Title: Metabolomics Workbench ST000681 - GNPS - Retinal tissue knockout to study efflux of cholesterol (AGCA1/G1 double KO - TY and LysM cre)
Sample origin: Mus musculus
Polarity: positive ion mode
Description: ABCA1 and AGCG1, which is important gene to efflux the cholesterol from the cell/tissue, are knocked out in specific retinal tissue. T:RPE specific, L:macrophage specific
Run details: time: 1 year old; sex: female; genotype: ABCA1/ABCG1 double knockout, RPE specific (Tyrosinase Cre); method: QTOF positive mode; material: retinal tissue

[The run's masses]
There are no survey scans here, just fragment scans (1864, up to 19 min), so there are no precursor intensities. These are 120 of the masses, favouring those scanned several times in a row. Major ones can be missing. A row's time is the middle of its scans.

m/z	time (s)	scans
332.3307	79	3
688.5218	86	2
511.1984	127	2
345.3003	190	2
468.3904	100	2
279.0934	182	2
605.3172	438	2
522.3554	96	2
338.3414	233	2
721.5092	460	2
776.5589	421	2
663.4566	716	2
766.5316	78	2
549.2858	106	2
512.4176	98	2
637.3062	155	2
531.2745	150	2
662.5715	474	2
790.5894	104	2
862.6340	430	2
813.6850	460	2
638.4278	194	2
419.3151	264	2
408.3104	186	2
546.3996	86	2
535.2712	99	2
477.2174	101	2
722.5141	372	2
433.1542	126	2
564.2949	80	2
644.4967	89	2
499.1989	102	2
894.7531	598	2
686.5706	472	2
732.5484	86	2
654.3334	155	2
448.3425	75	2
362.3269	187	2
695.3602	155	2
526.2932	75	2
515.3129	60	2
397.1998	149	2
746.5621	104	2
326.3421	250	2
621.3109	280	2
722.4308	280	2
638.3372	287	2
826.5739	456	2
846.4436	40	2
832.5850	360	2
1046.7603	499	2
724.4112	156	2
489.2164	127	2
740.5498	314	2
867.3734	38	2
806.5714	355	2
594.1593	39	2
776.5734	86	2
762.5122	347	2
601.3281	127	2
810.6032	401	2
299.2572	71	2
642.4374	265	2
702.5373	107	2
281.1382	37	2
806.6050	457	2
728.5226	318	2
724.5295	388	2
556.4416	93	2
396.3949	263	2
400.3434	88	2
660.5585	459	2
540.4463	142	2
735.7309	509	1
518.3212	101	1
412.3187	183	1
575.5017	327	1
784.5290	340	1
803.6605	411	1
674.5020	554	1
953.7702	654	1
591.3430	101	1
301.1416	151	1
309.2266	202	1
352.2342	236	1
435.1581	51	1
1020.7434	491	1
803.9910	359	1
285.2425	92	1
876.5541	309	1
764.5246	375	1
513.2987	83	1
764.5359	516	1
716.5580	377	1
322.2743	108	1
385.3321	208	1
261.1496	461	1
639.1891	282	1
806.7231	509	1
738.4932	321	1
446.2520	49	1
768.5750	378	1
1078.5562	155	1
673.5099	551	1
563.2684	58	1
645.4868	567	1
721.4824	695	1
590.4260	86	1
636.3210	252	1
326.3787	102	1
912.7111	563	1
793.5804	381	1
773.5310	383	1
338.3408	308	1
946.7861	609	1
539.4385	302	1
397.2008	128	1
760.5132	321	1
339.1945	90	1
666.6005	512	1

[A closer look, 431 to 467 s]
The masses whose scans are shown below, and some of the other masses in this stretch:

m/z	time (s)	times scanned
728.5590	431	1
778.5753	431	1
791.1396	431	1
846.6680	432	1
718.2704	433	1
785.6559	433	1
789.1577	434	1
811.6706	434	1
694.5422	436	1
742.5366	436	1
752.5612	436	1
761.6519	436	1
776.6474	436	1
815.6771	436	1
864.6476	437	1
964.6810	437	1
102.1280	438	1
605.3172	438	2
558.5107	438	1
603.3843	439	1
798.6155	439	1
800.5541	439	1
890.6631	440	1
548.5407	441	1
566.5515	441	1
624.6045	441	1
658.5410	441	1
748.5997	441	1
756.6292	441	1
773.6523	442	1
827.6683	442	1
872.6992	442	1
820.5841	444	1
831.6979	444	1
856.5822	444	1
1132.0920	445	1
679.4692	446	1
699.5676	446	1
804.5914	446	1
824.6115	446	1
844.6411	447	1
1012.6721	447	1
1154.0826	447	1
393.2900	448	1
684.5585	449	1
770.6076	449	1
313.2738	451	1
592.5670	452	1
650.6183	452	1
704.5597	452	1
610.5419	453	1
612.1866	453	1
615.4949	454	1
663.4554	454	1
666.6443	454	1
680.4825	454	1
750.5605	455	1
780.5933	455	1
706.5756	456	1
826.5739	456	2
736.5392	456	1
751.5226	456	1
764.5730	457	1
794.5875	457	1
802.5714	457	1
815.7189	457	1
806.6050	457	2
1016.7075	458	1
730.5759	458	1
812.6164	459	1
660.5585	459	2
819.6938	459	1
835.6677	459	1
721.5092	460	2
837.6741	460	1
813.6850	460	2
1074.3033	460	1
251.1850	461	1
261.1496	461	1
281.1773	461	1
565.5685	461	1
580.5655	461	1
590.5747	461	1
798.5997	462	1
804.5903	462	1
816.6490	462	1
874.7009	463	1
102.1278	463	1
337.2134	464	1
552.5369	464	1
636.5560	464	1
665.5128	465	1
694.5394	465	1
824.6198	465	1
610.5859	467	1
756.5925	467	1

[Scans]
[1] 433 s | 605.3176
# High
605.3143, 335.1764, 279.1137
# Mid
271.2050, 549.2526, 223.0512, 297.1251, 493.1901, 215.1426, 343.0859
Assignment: Level 3: C33H50O6P2 | [M+H]+ | Bis (2,4-di-tert-butylphenyl) pentaerythritol diphosphite or isomer | CC(C)(C)c1ccc(OP2OCC3(CO2)COP(Oc2ccc(C(C)(C)C)cc2C(C)(C)C)OC3)c(C(C)(C)C)c1.
Annotated peaks: 215.1426: C15H19O+ | 223.0512: C11H12O3P+ | 271.2050: C19H27O+ | 279.1137: C15H20O3P+ | 335.1764: C19H28O3P+ | 605.3143: precursor

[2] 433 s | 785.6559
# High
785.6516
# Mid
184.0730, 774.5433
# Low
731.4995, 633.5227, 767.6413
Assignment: [M+H]+ of SM 40:2;O2, C45H89N2O6P (rule-based lipid annotation).
Annotated peaks: 184.0730: C5H15NO4P+ | 633.5227: C36H74O6P+ | 767.6413: C45H88N2O5P+ loss of H2O | 785.6516: precursor

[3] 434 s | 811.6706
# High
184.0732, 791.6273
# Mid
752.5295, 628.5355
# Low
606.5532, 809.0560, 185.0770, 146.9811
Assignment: C47H92N2O6P+; most likely C47H91N2O6P as [M+H]+. No structure assigned.

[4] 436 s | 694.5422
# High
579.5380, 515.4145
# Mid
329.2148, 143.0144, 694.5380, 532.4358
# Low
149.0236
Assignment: The ion is C37H77NO8P+.

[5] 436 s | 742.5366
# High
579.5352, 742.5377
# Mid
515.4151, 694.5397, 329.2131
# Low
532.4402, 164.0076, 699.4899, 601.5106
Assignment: Lipid PE 34:0 (C39H78NO8P, [M+Na]+); chains and positions are not fixed.
Annotated peaks: 164.0076: C2H8NNaO4P+ | 579.5352: C37H71O4+ | 694.5397: C37H77NO8P+ loss of C2HNa | 699.4899: C37H73NaO8P+ loss of C2H5N | 742.5377: precursor

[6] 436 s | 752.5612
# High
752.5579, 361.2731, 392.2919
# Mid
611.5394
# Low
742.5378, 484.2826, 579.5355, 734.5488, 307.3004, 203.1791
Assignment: Lipid PE O-38:5 (C43H78NO7P, [M+H]+); chains and positions are not fixed.
Annotated peaks: 203.1791: C15H23+ | 307.3004: C21H39O+ | 361.2731: C23H37O3+ | 392.2919: C20H43NO4P+ | 484.2826: C25H43NO6P+ | 579.5355: C37H71O4+ | 611.5394: C41H71O3+ | 734.5488: C43H77NO6P+ loss of H2O | 752.5579: precursor

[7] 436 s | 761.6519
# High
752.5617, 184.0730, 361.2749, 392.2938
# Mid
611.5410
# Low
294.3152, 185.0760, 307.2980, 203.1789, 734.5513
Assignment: [M+H]+ of SM 38:0;O2, C43H89N2O6P (rule-based lipid annotation).
Annotated peaks: 184.0730: C5H15NO4P+ | 203.1789: C15H23+ | 294.3152: C20H40N+ | 307.2980: C21H39O+

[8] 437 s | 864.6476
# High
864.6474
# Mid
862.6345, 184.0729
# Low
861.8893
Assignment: Best ion formula, uncertain: C50H91NO8P+.

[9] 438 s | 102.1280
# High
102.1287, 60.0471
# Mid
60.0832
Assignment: Best ion formula, uncertain: C6H16N+. Much of the strong signal is not assigned to this ion.

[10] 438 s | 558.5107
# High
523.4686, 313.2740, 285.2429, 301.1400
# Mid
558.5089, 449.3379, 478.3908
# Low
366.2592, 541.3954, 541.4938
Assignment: DG 14:0_16:0, C33H64O5, [M+NH4]+; diacylglycerol by its class-specific fragments.
Annotated peaks: 285.2429: C17H33O3+ | 313.2740: C19H37O3+ | 523.4686: C33H63O4+ loss of H2O + NH3 | 558.5089: precursor

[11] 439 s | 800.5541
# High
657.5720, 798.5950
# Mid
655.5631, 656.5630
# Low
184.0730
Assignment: Tentatively the lipid PE O-40:6 (C45H80NO7P, [M+Na]+). This ion alone may not settle the call.

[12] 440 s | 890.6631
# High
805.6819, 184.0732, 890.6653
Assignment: Best ion formula, uncertain: C52H93NO8P+.

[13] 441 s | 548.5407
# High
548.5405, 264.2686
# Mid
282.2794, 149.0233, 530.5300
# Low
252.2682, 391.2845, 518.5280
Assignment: The ion is C36H70NO2+. Class: Sphingolipids.
Annotated peaks: 252.2682: C17H34N+ | 264.2686: C18H34N+ | 282.2794: C18H36NO+ | 518.5280: C35H68NO+ loss of CH2O | 530.5300: C36H68NO+ loss of H2O | 548.5405: precursor

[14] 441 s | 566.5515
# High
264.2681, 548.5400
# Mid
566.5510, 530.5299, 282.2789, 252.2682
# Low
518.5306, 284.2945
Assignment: The fragments point to ceramide: Cer 18:1;O2/18:0, C36H71NO3, [M+H]+. Double-bond positions are not determined.
Annotated peaks: 252.2682: C17H34N+ | 264.2681: C18H34N+ | 282.2789: C18H36NO+ | 284.2945: C18H38NO+ | 518.5306: C35H68NO+ loss of CH4O2 | 530.5299: C36H68NO+ loss of 2 H2O | 548.5400: C36H70NO2+ loss of H2O | 566.5510: precursor

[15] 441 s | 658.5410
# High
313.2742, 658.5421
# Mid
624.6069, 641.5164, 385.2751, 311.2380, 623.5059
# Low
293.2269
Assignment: [M+NH4]+ of DG 16:0_22:6, C41H68O5 (rule-based lipid annotation).
Annotated peaks: 293.2269: C22H29+ | 311.2380: C22H31O+ | 313.2742: C19H37O3+ | 385.2751: C25H37O3+ | 623.5059: C41H67O4+ loss of H2O + NH3 | 641.5164: C41H69O5+ loss of NH3 | 658.5421: precursor

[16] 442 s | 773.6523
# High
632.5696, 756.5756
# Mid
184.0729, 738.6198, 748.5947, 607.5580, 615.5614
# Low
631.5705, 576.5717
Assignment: Best ion formula, uncertain: C44H90N2O6P+. This ion alone may not settle the call.

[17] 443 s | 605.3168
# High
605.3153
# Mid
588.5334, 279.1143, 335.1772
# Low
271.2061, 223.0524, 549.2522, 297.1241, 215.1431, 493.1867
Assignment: The ion is C33H51O6P2+.

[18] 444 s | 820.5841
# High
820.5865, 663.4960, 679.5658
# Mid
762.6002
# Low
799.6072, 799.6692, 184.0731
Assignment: [M+H]+ of PE 42:6, C47H82NO8P (rule-based lipid annotation).
Annotated peaks: 663.4960: C36H72O8P+ | 679.5658: C45H75O4+ | 820.5865: precursor

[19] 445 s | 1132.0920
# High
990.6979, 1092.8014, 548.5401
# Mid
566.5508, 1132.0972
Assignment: Elutes with scan 14, and together they fit one molecule, C36H71NO3, as [M+H]+ there and [2M+H]+ here. That would make the ion C72H143N2O6+.

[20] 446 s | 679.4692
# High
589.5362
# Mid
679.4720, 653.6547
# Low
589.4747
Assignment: Elutes with scan 15, and together they fit one molecule, C41H68O5, as [M+NH4]+ there and [M+K]+ here. So this ion is probably C41H68KO5+.

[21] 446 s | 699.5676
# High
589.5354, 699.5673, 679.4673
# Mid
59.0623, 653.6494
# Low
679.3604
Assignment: The ion is C43H75N2O5+. This ion alone may not settle the call.
Annotated peaks: 589.5354: C42H69O+ | 699.5673: precursor

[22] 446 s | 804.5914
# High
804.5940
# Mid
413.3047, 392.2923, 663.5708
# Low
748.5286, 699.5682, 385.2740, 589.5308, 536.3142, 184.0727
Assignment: The ion is C47H83NO7P+. Class: Glycerophospholipids.
Annotated peaks: 184.0727: C5H15NO4P+ | 385.2740: C25H37O3+ | 413.3047: C27H41O3+ | 536.3142: C29H47NO6P+ | 663.5708: C45H75O3+ | 699.5682: C41H80O6P+ | 748.5286: C43H75NO7P+ loss of C4H8 | 804.5940: precursor

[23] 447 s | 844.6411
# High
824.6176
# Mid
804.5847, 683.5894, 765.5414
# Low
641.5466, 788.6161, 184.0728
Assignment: Best ion formula, uncertain: C45H92NNaO9P+. This ion alone may not settle the call.

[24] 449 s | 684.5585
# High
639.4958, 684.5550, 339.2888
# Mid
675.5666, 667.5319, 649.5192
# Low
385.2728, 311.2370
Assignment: Level 3: DG 18:1_22:6 | C43H70O5 | [M+NH4]+.
Annotated peaks: 311.2370: C22H31O+ | 339.2888: C21H39O3+ | 385.2728: C25H37O3+ | 639.4958: C41H67O5+ loss of C2H7N | 649.5192: C43H69O4+ loss of H2O + NH3 | 667.5319: C43H71O5+ loss of NH3 | 684.5550: precursor

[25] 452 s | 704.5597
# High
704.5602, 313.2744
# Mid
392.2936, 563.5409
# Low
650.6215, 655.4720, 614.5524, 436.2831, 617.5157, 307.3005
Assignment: The ion is C39H79NO7P+. Class: Glycerophospholipids.
Annotated peaks: 307.3005: C21H39O+ | 313.2744: C19H37O3+ | 392.2936: C20H43NO4P+ | 436.2831: C21H43NO6P+ | 563.5409: C37H71O3+ | 704.5602: precursor

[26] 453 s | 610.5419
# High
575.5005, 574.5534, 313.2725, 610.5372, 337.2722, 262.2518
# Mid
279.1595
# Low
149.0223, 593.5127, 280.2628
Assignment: The ion is C37H72NO5+. Class: Glycerolipids.
Annotated peaks: 149.0223: C8H5O3+ | 262.2518: C18H32N+ | 279.1595: C16H23O4+ | 280.2628: C18H34NO+ | 313.2725: C19H37O3+ | 337.2722: C21H37O3+ | 575.5005: C37H67O4+ loss of H2O + NH3 | 593.5127: C37H69O5+ loss of NH3 | 610.5372: precursor

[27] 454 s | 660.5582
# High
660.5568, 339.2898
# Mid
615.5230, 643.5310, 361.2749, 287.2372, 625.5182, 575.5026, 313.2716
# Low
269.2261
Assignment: The ion is C41H74NO5+. Class: Glycerolipids.
Annotated peaks: 269.2261: C20H29+ | 287.2372: C20H31O+ | 313.2716: C19H37O3+ | 339.2898: C21H39O3+ | 361.2749: C23H37O3+ | 575.5026: C37H67O4+ loss of C4H7NO | 615.5230: C39H69NO4+• | 625.5182: C41H69O4+ loss of H2O + NH3 | 643.5310: C41H71O5+ loss of NH3 | 660.5568: precursor

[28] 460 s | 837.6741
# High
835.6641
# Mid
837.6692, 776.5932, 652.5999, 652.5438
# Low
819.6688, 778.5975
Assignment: Likely the lipid SM 42:2;O2 (C47H93N2O6P, [M+Na]+). The selected precursor is its M+2 isotope peak.

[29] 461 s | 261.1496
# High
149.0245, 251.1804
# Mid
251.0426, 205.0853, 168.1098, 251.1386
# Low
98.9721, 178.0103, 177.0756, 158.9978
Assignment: Best ion formula, uncertain: C16H21O3+. This ion alone may not settle the call.

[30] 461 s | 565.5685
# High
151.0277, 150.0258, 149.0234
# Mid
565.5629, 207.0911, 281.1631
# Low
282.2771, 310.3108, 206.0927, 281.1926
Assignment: The ion is C36H73N2O2+. This scan alone may not settle the call.

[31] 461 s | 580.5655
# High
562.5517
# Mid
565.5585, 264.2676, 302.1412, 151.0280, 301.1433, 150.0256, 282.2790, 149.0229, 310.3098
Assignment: [M+H]+ of Cer 18:1;O2/19:0, C37H73NO3 (rule-based lipid annotation).
Annotated peaks: 264.2676: C18H34N+ | 282.2790: C18H36NO+ | 310.3098: C20H40NO+

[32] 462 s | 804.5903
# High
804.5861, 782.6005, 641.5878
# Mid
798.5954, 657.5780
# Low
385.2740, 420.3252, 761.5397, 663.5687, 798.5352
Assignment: Best ion formula, uncertain: C45H84NNaO7P+.

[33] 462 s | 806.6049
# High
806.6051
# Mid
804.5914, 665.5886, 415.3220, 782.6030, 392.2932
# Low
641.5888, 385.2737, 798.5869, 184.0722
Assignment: Best ion formula, uncertain: C47H85NO7P+. This scan alone may not settle the call.
Annotated peaks: 184.0722: C5H15NO4P+ | 385.2737: C25H37O3+ | 415.3220: C27H43O3+ | 665.5886: C45H77O3+ | 806.6051: precursor

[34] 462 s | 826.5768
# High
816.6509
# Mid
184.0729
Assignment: Best ion formula, uncertain: C49H81NO7P+. Much of the strong signal is not assigned to this ion.

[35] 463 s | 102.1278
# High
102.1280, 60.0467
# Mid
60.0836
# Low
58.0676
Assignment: Best ion formula, uncertain: C6H16N+.

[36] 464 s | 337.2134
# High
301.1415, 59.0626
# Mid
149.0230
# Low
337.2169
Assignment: Likely metal adduct ion.

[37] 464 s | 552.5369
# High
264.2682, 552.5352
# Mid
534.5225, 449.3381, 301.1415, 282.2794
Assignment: Lipid: Cer 18:1;O2/17:0 (C35H69NO3, [M+H]+). Double-bond positions are not determined.
Annotated peaks: 264.2682: C18H34N+ | 282.2794: C18H36NO+ | 534.5225: C35H68NO2+ loss of H2O | 552.5352: precursor

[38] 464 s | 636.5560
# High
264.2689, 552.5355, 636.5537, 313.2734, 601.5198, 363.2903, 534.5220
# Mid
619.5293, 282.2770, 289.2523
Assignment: The ion is C39H74NO5+. Class: Glycerolipids.
Annotated peaks: 264.2689: C18H34N+ | 289.2523: C20H33O+ | 313.2734: C19H37O3+ | 363.2903: C23H39O3+ | 534.5220: C35H68NO2+ | 552.5355: C35H70NO3+ loss of C4H4O2 | 601.5198: C39H69O4+ loss of H2O + NH3 | 619.5293: C39H71O5+ loss of NH3 | 636.5537: precursor

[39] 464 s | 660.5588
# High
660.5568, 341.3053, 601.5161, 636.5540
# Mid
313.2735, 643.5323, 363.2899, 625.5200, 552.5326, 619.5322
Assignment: The ion is C41H74NO5+. Class: Glycerolipids.
Annotated peaks: 313.2735: C19H37O3+ | 341.3053: C21H41O3+ | 363.2899: C23H39O3+ | 552.5326: C35H70NO3+ | 601.5161: C39H69O4+ loss of C2H5NO | 619.5322: C39H71O5+ loss of C2H3N | 625.5200: C41H69O4+ loss of H2O + NH3 | 643.5323: C41H71O5+ loss of NH3 | 660.5568: precursor

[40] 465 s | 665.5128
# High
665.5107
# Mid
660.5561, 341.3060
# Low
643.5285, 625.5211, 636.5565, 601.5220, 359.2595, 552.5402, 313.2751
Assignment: The ion is C41H70NaO5+. This ion alone may not settle the call.

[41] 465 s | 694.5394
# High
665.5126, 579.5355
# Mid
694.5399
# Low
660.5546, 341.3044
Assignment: C37H77NO8P+; most likely C37H73O8P as [M+NH4]+. No structure assigned. This scan alone may not settle the call.
Annotated peaks: 341.3044: C21H41O3+ | 665.5126: C36H74O8P+ loss of CH3N | 694.5399: precursor

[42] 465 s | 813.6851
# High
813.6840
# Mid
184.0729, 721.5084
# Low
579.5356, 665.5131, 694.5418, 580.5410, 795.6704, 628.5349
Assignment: Fragments are those of a sphingomyelin. Mass fits SM 42:2;O2, C47H93N2O6P, as [M+H]+. Only the total of carbons and double bonds is known.
Annotated peaks: 184.0729: C5H15NO4P+ | 795.6704: C47H92N2O5P+ loss of H2O | 813.6840: precursor

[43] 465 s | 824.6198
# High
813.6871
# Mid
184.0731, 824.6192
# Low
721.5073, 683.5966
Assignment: Best ion formula, uncertain: C47H87NO8P+. Much of the strong signal is not assigned to this ion.

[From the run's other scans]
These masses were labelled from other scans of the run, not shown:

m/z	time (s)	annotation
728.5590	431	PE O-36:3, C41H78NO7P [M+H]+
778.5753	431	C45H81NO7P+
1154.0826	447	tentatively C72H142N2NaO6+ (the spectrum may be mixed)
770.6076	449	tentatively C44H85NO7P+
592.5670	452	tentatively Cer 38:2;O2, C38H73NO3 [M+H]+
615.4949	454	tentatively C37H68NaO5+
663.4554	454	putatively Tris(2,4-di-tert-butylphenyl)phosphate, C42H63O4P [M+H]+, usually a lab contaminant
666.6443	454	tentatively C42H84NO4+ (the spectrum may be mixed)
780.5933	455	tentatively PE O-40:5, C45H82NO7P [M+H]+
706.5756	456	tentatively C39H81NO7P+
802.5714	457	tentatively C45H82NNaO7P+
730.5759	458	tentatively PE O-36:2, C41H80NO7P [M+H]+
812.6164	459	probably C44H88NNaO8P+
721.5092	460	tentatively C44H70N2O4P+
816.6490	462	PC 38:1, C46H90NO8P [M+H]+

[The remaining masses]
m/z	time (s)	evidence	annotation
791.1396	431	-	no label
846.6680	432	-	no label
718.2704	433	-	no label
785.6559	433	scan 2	SM 40:2;O2, C45H89N2O6P [M+H]+
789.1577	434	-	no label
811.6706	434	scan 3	probably C47H91N2O6P [M+H]+
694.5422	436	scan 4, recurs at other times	probably C37H77NO8P+ (perhaps background, or a peak's tail)
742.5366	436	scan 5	PE 34:0, C39H78NO8P [M+Na]+
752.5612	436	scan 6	PE O-38:5, C43H78NO7P [M+H]+
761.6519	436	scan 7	SM 38:0;O2, C43H89N2O6P [M+H]+
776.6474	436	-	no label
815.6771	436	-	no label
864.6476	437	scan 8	tentatively C50H91NO8P+
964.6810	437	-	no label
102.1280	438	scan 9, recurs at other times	tentatively C6H16N+ (the spectrum may be mixed) (perhaps background, or a peak's tail)
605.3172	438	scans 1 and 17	tentatively Bis (2,4-di-tert-butylphenyl) pentaerythritol diphosphite or an isomer, C33H50O6P2 [M+H]+, usually a lab contaminant
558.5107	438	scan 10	DG 14:0_16:0, C33H64O5 [M+NH4]+
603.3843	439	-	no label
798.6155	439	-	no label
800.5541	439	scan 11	tentatively PE O-40:6, C45H80NO7P [M+Na]+
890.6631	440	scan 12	tentatively C52H93NO8P+
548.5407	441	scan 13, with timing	probably [M+H-H2O]+ of the molecule that gives 566.5515 (Cer 18:1;O2/18:0)
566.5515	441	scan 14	Cer 18:1;O2/18:0, C36H71NO3 [M+H]+
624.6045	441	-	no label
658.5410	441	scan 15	DG 16:0_22:6, C41H68O5 [M+NH4]+
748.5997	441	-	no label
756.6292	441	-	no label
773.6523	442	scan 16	tentatively C44H90N2O6P+
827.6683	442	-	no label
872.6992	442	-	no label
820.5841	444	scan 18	PE 42:6, C47H82NO8P [M+H]+
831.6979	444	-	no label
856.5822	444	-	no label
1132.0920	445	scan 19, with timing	probably [2M+H]+ of the molecule that gives 566.5515 (Cer 18:1;O2/18:0)
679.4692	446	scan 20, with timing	probably [M+K]+ of the molecule that gives 658.5410 (DG 16:0_22:6)
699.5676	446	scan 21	probably C43H75N2O5+
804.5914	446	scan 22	C47H83NO7P+
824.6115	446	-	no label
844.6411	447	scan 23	tentatively C45H92NNaO9P+
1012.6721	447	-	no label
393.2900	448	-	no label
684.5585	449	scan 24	DG 18:1_22:6, C43H70O5 [M+NH4]+
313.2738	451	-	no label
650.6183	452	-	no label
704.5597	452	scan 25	C39H79NO7P+
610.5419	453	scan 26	C37H72NO5+
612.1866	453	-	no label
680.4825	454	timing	probably [M+NH4]+ of the molecule that gives 663.4554 (putatively Tris(2,4-di-tert-butylphenyl)phosphate), usually a lab contaminant
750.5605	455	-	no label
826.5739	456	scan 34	tentatively C49H81NO7P+ (the spectrum may be mixed)
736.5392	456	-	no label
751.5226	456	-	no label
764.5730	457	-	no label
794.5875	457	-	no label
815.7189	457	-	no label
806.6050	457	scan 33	tentatively C47H85NO7P+
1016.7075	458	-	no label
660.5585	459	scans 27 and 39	C41H74NO5+
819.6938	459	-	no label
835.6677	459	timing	probably [M+Na]+ of the molecule that gives 813.6850 (SM 42:2;O2)
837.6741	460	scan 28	perhaps an isotope peak of C47H93N2NaO6P+
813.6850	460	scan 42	SM 42:2;O2, C47H93N2O6P [M+H]+
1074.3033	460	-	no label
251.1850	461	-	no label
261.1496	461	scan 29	tentatively C16H21O3+
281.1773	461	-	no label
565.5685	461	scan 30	probably C36H73N2O2+
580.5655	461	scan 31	Cer 18:1;O2/19:0, C37H73NO3 [M+H]+
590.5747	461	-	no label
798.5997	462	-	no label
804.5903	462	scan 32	tentatively C45H84NNaO7P+
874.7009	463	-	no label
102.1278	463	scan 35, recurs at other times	tentatively C6H16N+ (perhaps background, or a peak's tail)
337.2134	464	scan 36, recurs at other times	probably a metal adduct ion (perhaps background, or a peak's tail)
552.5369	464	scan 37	Cer 18:1;O2/17:0, C35H69NO3 [M+H]+
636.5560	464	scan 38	C39H74NO5+
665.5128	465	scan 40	probably C41H70NaO5+
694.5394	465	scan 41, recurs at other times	probably C37H73O8P [M+NH4]+ (perhaps background, or a peak's tail)
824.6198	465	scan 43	tentatively C47H87NO8P+ (the spectrum may be mixed)
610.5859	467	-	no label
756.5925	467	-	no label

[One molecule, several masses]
- At 441 s, 3 masses probably come from one molecule, Cer 18:1;O2/18:0 (C36H71NO3): 566.5515 [M+H]+, 548.5407 [M+H-H2O]+ and 1132.0920 [2M+H]+.
- At 441 s, 2 masses probably come from one molecule, DG 16:0_22:6 (C41H68O5): 658.5410 [M+NH4]+ and 679.4692 [M+K]+.
- At 454 s, 2 masses probably come from one molecule, putatively Tris(2,4-di-tert-butylphenyl)phosphate (C42H63O4P), usually a lab contaminant: 663.4554 [M+H]+ and 680.4825 [M+NH4]+.
- At 460 s, 2 masses probably come from one molecule, SM 42:2;O2 (C47H93N2O6P): 813.6850 [M+H]+ and 835.6677 [M+Na]+.